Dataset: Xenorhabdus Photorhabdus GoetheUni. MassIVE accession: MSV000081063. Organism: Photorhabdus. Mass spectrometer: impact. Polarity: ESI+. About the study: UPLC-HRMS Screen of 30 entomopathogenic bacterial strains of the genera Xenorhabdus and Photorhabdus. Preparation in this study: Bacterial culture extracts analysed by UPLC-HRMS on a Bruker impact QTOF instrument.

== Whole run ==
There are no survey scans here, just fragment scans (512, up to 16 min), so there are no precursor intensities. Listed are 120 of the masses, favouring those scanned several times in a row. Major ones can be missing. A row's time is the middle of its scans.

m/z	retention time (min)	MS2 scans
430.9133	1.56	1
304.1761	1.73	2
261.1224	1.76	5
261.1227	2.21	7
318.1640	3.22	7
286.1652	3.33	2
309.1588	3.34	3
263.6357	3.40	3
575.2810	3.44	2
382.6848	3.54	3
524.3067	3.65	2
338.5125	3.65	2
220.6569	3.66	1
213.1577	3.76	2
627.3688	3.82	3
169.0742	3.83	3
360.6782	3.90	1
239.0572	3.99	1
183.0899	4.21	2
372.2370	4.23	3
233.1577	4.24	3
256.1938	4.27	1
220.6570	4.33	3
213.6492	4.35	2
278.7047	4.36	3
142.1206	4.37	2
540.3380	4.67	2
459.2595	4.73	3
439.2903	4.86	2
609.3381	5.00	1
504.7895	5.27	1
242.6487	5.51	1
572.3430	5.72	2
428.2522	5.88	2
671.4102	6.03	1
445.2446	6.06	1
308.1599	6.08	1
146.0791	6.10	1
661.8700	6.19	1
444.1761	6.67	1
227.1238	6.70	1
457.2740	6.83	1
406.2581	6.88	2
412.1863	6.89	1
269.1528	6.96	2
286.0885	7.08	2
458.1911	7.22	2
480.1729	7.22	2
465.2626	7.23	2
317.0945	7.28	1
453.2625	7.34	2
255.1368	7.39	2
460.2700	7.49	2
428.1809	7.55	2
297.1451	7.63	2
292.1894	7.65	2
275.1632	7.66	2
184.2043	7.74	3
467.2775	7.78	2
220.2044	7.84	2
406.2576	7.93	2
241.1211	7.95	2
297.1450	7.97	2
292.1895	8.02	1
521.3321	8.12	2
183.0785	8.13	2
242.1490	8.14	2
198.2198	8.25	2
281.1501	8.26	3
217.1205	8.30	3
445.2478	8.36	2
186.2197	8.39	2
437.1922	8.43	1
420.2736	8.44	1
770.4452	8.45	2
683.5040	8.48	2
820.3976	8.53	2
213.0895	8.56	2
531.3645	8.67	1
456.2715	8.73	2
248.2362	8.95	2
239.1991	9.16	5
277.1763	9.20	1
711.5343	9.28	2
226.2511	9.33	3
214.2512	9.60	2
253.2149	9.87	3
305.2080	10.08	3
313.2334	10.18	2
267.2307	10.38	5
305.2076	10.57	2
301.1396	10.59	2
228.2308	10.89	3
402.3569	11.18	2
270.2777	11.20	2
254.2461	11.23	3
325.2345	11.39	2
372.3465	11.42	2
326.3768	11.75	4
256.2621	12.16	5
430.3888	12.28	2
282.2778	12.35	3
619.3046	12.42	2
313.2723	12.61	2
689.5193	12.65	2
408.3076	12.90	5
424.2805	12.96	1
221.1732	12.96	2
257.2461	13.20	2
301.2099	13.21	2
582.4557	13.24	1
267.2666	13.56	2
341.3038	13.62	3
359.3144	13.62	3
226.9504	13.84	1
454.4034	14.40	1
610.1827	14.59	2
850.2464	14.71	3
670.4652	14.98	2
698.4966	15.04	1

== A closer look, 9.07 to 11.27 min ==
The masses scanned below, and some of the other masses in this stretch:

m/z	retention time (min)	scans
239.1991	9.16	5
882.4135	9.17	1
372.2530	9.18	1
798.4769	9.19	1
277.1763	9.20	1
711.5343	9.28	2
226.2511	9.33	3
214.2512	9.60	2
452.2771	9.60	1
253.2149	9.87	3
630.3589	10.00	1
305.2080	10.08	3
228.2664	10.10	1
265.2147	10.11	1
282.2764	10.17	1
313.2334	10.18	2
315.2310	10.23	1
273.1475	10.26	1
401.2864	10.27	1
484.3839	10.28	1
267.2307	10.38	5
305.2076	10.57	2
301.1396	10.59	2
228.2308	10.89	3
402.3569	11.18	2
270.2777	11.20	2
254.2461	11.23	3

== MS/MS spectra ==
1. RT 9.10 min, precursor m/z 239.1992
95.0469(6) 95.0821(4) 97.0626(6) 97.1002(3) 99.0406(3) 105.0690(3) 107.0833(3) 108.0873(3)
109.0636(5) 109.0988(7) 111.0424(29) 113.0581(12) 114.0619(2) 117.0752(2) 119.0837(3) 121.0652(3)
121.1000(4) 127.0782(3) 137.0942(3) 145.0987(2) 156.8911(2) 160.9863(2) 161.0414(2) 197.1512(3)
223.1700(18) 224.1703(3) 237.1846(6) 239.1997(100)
Ion C15H27O2+, likely [M+H]+ of C15H26O2; structure open.
Peaks: 95.0469: C6H7O+ | 97.0626: C6H9O+ | 97.1002: C7H13+ | 105.0690: C8H9+ | 107.0833: C8H11+ | 109.0636: C7H9O+ | 109.0988: C8H13+ | 111.0424: C6H7O2+ | 113.0581: C6H9O2+ | 119.0837: C9H11+ | 121.0652: C8H9O+ | 121.1000: C9H13+ | 137.0942: C9H13O+ | 197.1512: C12H21O2+ | 239.1997: C15H27O2+ precursor

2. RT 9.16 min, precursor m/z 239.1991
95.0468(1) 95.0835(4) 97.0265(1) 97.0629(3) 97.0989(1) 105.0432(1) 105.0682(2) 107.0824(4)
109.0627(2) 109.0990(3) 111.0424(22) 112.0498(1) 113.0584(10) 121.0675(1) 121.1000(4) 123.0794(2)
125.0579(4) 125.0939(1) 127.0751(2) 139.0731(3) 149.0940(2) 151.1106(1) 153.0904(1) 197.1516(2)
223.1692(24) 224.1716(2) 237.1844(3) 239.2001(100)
Ion C15H27O2+, likely [M+H]+ of C15H26O2; structure open.
Peaks: 95.0468: C6H7O+ | 95.0835: C7H11+ | 97.0265: C5H5O2+ | 97.0629: C6H9O+ | 97.0989: C7H13+ | 105.0682: C8H9+ | 109.0627: C7H9O+ | 109.0990: C8H13+ | 111.0424: C6H7O2+ | 113.0584: C6H9O2+ | 121.1000: C9H13+ | 123.0794: C8H11O+ | 125.0579: C7H9O2+ | 125.0939: C8H13O+ | 127.0751: C7H11O2+ | 139.0731: C8H11O2+ | 151.1106: C10H15O+ | 153.0904: C9H13O2+ | 197.1516: C12H21O2+ | 223.1692: C14H23O2+ | 239.2001: C15H27O2+ precursor

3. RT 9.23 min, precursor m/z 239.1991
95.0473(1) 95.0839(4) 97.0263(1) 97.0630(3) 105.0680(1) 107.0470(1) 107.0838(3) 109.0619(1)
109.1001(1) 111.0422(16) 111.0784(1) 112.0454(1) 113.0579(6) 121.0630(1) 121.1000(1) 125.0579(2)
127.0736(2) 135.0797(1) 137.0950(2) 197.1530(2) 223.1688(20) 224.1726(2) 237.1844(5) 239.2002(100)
Ion C15H27O2+, likely [M+H]+ of C15H26O2; structure open. This scan alone may not settle the call.
Peaks: 95.0473: C6H7O+ | 95.0839: C7H11+ | 97.0263: C5H5O2+ | 97.0630: C6H9O+ | 105.0680: C8H9+ | 107.0470: C7H7O+ | 107.0838: C8H11+ | 109.1001: C8H13+ | 111.0422: C6H7O2+ | 111.0784: C7H11O+ | 113.0579: C6H9O2+ | 121.1000: C9H13+ | 125.0579: C7H9O2+ | 127.0736: C7H11O2+ | 137.0950: C9H13O+ | 197.1530: C12H21O2+ | 223.1688: C14H23O2+ | 239.2002: C15H27O2+ precursor

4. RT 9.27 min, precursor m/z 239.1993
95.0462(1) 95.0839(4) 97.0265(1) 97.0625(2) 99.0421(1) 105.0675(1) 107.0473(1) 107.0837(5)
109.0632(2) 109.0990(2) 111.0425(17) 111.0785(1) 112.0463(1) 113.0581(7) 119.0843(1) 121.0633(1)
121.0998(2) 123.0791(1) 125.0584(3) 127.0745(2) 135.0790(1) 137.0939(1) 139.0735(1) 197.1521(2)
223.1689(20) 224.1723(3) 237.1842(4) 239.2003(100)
Ion C15H27O2+, likely [M+H]+ of C15H26O2; structure open. This scan alone may not settle the call.
Peaks: 95.0839: C7H11+ | 97.0265: C5H5O2+ | 97.0625: C6H9O+ | 105.0675: C8H9+ | 107.0473: C7H7O+ | 107.0837: C8H11+ | 109.0632: C7H9O+ | 109.0990: C8H13+ | 111.0425: C6H7O2+ | 111.0785: C7H11O+ | 113.0581: C6H9O2+ | 119.0843: C9H11+ | 121.0633: C8H9O+ | 121.0998: C9H13+ | 123.0791: C8H11O+ | 125.0584: C7H9O2+ | 127.0745: C7H11O2+ | 137.0939: C9H13O+ | 139.0735: C8H11O2+ | 197.1521: C12H21O2+ | 223.1689: C14H23O2+ | 239.2003: C15H27O2+ precursor

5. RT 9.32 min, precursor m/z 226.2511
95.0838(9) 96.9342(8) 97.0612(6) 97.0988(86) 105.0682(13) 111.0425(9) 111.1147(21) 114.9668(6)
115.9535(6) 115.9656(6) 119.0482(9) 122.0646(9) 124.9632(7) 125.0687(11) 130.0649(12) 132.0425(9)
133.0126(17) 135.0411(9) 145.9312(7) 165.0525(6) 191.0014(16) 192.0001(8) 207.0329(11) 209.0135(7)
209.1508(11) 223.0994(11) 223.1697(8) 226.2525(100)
Best ion formula, uncertain: C15H32N+.

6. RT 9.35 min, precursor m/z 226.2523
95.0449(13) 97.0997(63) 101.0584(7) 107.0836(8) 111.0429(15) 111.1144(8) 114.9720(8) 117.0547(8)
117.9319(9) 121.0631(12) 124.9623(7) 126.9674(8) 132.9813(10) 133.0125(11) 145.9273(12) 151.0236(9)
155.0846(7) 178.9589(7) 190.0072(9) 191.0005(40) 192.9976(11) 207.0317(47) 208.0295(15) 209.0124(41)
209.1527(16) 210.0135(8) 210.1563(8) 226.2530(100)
Best ion formula, uncertain: C15H32N+.

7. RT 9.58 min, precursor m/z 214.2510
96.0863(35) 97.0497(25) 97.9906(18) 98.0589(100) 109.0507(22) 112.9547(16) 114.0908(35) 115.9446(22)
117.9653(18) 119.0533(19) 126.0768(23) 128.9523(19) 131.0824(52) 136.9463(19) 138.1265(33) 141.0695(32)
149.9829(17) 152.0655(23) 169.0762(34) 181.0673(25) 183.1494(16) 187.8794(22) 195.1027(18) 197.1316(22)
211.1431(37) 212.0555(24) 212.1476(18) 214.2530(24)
Best ion formula, uncertain: C14H32N+. This scan alone may not settle the call. Some main peaks are unassigned, so the spectrum may be mixed.

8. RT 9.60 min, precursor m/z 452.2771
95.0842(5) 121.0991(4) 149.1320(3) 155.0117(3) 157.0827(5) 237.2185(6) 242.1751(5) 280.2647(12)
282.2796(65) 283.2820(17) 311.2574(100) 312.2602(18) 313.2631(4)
Lipid: LPE 16:1 (C21H42NO7P, [M+H]+).
Peaks: 95.0842: C7H11+ | 121.0991: C9H13+ | 157.0827: C8H13O3+ | 237.2185: C16H29O+ | 242.1751: C13H24NO3+ | 282.2796: C18H36NO+ | 311.2574: C19H35O3+

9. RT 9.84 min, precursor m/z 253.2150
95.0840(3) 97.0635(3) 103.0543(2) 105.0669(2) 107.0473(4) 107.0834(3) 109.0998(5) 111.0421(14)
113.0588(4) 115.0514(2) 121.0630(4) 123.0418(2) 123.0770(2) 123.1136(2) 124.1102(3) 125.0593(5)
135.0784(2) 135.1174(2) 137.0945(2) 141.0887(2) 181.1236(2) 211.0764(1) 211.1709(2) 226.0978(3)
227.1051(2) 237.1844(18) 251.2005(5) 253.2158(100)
Ion C16H29O2+, likely [M+H]+ of C16H28O2; structure open.
Peaks: 95.0840: C7H11+ | 97.0635: C6H9O+ | 103.0543: C8H7+ | 107.0473: C7H7O+ | 107.0834: C8H11+ | 109.0998: C8H13+ | 111.0421: C6H7O2+ | 113.0588: C6H9O2+ | 121.0630: C8H9O+ | 125.0593: C7H9O2+ | 135.0784: C9H11O+ | 135.1174: C10H15+ | 137.0945: C9H13O+ | 141.0887: C8H13O2+ | 237.1844: C15H25O2+ | 253.2158: C16H29O2+ precursor

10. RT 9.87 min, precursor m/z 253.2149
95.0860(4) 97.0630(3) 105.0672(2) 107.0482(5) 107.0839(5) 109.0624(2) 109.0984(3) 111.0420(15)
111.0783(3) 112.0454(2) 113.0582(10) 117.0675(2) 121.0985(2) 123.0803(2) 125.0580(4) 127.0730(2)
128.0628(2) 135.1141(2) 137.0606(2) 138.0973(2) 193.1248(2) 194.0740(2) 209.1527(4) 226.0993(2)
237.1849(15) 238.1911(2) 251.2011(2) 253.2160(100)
Composition C16H29O2+; not identified further.
Peaks: 95.0860: C7H11+ | 97.0630: C6H9O+ | 105.0672: C8H9+ | 107.0482: C7H7O+ | 107.0839: C8H11+ | 109.0624: C7H9O+ | 109.0984: C8H13+ | 111.0420: C6H7O2+ | 111.0783: C7H11O+ | 113.0582: C6H9O2+ | 117.0675: C9H9+ | 121.0985: C9H13+ | 123.0803: C8H11O+ | 125.0580: C7H9O2+ | 127.0730: C7H11O2+ | 135.1141: C10H15+ | 209.1527: C13H21O2+ | 237.1849: C15H25O2+ | 253.2160: C16H29O2+ precursor

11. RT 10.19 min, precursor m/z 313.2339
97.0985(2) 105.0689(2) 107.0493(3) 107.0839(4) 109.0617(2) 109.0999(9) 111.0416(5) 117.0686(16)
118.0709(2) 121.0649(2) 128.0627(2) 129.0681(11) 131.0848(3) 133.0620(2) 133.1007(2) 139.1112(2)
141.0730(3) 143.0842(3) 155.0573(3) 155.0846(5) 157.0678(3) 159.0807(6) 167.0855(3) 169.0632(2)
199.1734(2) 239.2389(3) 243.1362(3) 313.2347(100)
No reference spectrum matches. Formula candidates: C18H33O4+ 0.32. By mass alone: 97.0985 C7H13+.

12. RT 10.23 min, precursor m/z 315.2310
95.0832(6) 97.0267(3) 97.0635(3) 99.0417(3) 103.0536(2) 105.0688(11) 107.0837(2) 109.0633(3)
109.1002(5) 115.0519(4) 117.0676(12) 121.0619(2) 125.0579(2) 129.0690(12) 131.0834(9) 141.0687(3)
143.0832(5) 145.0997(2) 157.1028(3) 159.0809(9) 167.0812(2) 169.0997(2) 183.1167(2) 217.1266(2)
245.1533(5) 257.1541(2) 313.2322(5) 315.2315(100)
Ion C21H31O2+, likely [M+H]+ of C21H30O2; structure open.
Peaks: 95.0832: C7H11+ | 97.0267: C5H5O2+ | 97.0635: C6H9O+ | 99.0417: C5H7O2+ | 103.0536: C8H7+ | 105.0688: C8H9+ | 107.0837: C8H11+ | 109.0633: C7H9O+ | 109.1002: C8H13+ | 115.0519: C9H7+ | 117.0676: C9H9+ | 121.0619: C8H9O+ | 125.0579: C7H9O2+ | 129.0690: C10H9+ | 131.0834: C10H11+ | 141.0687: C11H9+ | 143.0832: C11H11+ | 145.0997: C11H13+ | 169.0997: C13H13+ | 183.1167: C14H15+ | 245.1533: C16H21O2+ | 257.1541: C17H21O2+ | 315.2315: C21H31O2+ precursor

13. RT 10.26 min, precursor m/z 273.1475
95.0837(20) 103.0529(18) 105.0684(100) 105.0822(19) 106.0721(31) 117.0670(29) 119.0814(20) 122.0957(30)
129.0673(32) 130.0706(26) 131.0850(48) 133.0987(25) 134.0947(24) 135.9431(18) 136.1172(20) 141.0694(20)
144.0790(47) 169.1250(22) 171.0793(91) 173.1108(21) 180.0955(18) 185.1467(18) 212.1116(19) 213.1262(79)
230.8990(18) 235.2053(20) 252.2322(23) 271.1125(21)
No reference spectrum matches. No formula scored well. Neutral losses: C2H4O2 to 213.1262. By mass alone: 122.0957 C8H12N+.

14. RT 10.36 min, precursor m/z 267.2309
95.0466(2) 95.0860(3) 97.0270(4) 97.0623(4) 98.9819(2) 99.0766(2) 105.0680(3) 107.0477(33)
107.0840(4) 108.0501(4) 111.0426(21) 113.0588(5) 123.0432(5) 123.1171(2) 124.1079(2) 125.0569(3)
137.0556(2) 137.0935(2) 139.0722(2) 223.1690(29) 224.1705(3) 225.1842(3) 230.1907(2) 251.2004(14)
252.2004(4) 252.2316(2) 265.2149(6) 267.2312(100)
Ion C17H31O2+, likely [M+H]+ of C17H30O2; structure open.
Peaks: 95.0466: C6H7O+ | 95.0860: C7H11+ | 97.0270: C5H5O2+ | 97.0623: C6H9O+ | 105.0680: C8H9+ | 107.0477: C7H7O+ | 107.0840: C8H11+ | 111.0426: C6H7O2+ | 113.0588: C6H9O2+ | 123.1171: C9H15+ | 125.0569: C7H9O2+ | 137.0935: C9H13O+ | 223.1690: C14H23O2+ | 225.1842: C14H25O2+ | 251.2004: C16H27O2+ | 267.2312: C17H31O2+ precursor

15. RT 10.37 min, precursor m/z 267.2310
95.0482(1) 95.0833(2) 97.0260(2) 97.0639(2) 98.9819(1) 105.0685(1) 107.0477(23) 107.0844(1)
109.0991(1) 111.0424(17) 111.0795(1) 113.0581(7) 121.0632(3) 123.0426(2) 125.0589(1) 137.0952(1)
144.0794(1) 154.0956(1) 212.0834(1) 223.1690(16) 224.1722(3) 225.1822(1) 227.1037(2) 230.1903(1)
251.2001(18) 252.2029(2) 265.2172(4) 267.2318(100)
Ion C17H31O2+, likely [M+H]+ of C17H30O2; structure open.
Peaks: 95.0482: C6H7O+ | 95.0833: C7H11+ | 97.0260: C5H5O2+ | 97.0639: C6H9O+ | 105.0685: C8H9+ | 107.0477: C7H7O+ | 107.0844: C8H11+ | 109.0991: C8H13+ | 111.0424: C6H7O2+ | 111.0795: C7H11O+ | 113.0581: C6H9O2+ | 121.0632: C8H9O+ | 125.0589: C7H9O2+ | 137.0952: C9H13O+ | 223.1690: C14H23O2+ | 225.1822: C14H25O2+ | 251.2001: C16H27O2+ | 267.2318: C17H31O2+ precursor

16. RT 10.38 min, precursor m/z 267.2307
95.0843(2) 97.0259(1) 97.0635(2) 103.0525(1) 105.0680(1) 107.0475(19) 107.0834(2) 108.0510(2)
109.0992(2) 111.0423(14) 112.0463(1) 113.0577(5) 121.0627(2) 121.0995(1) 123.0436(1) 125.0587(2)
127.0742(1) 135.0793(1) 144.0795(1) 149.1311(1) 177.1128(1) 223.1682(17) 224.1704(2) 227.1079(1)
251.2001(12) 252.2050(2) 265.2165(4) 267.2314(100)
Ion C17H31O2+, likely [M+H]+ of C17H30O2; structure open.
Peaks: 95.0843: C7H11+ | 97.0259: C5H5O2+ | 97.0635: C6H9O+ | 103.0525: C8H7+ | 105.0680: C8H9+ | 107.0475: C7H7O+ | 107.0834: C8H11+ | 109.0992: C8H13+ | 111.0423: C6H7O2+ | 113.0577: C6H9O2+ | 121.0627: C8H9O+ | 121.0995: C9H13+ | 125.0587: C7H9O2+ | 127.0742: C7H11O2+ | 135.0793: C9H11O+ | 149.1311: C11H17+ | 223.1682: C14H23O2+ | 251.2001: C16H27O2+ | 267.2314: C17H31O2+ precursor

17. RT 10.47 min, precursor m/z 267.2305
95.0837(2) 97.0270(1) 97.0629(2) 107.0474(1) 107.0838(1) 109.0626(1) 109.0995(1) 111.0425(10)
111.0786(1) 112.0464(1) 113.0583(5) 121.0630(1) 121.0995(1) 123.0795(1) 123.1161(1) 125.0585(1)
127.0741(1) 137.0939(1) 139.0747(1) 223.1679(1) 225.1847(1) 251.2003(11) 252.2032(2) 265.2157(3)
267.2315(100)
Ion C17H31O2+, likely [M+H]+ of C17H30O2; structure open.
Peaks: 95.0837: C7H11+ | 97.0270: C5H5O2+ | 97.0629: C6H9O+ | 107.0474: C7H7O+ | 107.0838: C8H11+ | 109.0626: C7H9O+ | 109.0995: C8H13+ | 111.0425: C6H7O2+ | 111.0786: C7H11O+ | 113.0583: C6H9O2+ | 121.0630: C8H9O+ | 121.0995: C9H13+ | 123.0795: C8H11O+ | 123.1161: C9H15+ | 125.0585: C7H9O2+ | 127.0741: C7H11O2+ | 137.0939: C9H13O+ | 139.0747: C8H11O2+ | 223.1679: C14H23O2+ | 225.1847: C14H25O2+ | 251.2003: C16H27O2+ | 267.2315: C17H31O2+ precursor

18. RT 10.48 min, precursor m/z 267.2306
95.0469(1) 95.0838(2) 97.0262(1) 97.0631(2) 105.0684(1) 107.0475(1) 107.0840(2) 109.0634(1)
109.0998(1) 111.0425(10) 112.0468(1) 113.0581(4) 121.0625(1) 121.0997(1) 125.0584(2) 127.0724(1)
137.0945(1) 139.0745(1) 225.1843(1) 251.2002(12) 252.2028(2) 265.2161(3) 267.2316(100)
Ion C17H31O2+, likely [M+H]+ of C17H30O2; structure open.
Peaks: 95.0469: C6H7O+ | 95.0838: C7H11+ | 97.0262: C5H5O2+ | 97.0631: C6H9O+ | 105.0684: C8H9+ | 107.0475: C7H7O+ | 107.0840: C8H11+ | 109.0634: C7H9O+ | 109.0998: C8H13+ | 111.0425: C6H7O2+ | 113.0581: C6H9O2+ | 121.0625: C8H9O+ | 121.0997: C9H13+ | 125.0584: C7H9O2+ | 127.0724: C7H11O2+ | 137.0945: C9H13O+ | 139.0745: C8H11O2+ | 225.1843: C14H25O2+ | 251.2002: C16H27O2+ | 267.2316: C17H31O2+ precursor

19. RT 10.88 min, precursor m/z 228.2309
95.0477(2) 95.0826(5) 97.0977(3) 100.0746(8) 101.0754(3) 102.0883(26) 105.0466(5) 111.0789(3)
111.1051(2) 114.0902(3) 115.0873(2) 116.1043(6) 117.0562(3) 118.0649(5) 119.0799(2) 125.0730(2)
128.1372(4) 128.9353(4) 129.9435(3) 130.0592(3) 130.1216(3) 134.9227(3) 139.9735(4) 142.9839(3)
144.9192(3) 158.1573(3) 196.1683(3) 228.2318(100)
Composition C14H30NO+; not identified further. This scan alone may not settle the call.

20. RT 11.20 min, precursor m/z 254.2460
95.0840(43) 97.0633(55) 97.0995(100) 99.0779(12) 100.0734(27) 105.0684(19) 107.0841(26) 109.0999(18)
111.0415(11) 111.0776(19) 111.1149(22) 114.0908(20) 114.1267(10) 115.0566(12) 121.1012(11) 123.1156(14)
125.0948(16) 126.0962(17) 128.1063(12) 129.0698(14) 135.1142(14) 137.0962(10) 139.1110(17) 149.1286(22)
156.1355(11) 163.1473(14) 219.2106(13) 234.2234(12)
Composition C16H32NO+; not identified further.
Peaks: 95.0840: C7H11+ | 97.0633: C6H9O+ | 97.0995: C7H13+ | 99.0779: C6H11O+ | 100.0734: C5H10NO+ | 105.0684: C8H9+ | 107.0841: C8H11+ | 109.0999: C8H13+ | 111.0776: C7H11O+ | 111.1149: C8H15+ | 114.0908: C6H12NO+ | 114.1267: C7H16N+ | 121.1012: C9H13+ | 123.1156: C9H15+ | 125.0948: C8H13O+ | 128.1063: C7H14NO+ | 135.1142: C10H15+ | 137.0962: C9H13O+ | 139.1110: C9H15O+ | 156.1355: C9H18NO+ | 219.2106: C16H27+

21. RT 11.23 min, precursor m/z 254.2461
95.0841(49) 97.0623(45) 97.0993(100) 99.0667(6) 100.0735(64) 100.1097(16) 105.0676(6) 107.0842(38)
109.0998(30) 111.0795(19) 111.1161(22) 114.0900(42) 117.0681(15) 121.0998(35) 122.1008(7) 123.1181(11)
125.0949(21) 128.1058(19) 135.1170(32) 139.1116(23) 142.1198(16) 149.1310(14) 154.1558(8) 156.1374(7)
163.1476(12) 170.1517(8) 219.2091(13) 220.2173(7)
Composition C16H32NO+; not identified further.
Peaks: 95.0841: C7H11+ | 97.0623: C6H9O+ | 97.0993: C7H13+ | 100.0735: C5H10NO+ | 100.1097: C6H14N+ | 105.0676: C8H9+ | 107.0842: C8H11+ | 109.0998: C8H13+ | 111.0795: C7H11O+ | 111.1161: C8H15+ | 114.0900: C6H12NO+ | 121.0998: C9H13+ | 125.0949: C8H13O+ | 128.1058: C7H14NO+ | 135.1170: C10H15+ | 139.1116: C9H15O+ | 142.1198: C8H16NO+ | 154.1558: C10H20N+ | 156.1374: C9H18NO+ | 170.1517: C10H20NO+ | 219.2091: C16H27+

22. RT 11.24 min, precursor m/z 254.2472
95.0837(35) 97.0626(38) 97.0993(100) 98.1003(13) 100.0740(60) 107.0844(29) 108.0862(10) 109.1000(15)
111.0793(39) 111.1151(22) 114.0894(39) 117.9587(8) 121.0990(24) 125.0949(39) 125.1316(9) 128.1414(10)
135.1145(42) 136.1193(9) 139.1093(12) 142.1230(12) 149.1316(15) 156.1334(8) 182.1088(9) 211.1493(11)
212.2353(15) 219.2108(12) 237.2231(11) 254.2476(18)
Composition C16H32NO+; not identified further.
Peaks: 95.0837: C7H11+ | 97.0626: C6H9O+ | 97.0993: C7H13+ | 100.0740: C5H10NO+ | 107.0844: C8H11+ | 109.1000: C8H13+ | 111.0793: C7H11O+ | 111.1151: C8H15+ | 114.0894: C6H12NO+ | 121.0990: C9H13+ | 125.0949: C8H13O+ | 125.1316: C9H17+ | 128.1414: C8H18N+ | 135.1145: C10H15+ | 139.1093: C9H15O+ | 142.1230: C8H16NO+ | 212.2353: C14H30N+ | 219.2108: C16H27+ | 254.2476: C16H32NO+ precursor

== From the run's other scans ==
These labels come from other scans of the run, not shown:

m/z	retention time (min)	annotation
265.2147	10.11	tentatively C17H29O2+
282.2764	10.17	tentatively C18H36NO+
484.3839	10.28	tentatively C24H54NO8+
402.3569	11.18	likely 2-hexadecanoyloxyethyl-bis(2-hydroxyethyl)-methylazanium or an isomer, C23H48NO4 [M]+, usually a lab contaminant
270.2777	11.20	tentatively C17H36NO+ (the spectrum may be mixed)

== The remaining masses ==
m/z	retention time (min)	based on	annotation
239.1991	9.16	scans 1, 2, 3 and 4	probably C15H26O2 [M+H]+
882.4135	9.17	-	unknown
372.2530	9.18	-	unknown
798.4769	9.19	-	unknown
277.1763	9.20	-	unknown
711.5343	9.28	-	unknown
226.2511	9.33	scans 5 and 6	tentatively C15H32N+
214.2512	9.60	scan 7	tentatively C14H32N+ (the spectrum may be mixed)
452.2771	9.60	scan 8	LPE 16:1, C21H42NO7P [M+H]+
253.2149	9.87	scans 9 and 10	probably C16H28O2 [M+H]+
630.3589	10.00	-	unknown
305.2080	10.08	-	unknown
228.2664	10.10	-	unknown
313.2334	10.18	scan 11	unknown
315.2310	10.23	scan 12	probably C21H30O2 [M+H]+
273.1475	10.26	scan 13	unknown
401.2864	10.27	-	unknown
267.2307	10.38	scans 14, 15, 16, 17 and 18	probably C17H30O2 [M+H]+
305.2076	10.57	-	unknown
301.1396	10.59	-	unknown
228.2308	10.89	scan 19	probably C14H30NO+
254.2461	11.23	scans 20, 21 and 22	C16H32NO+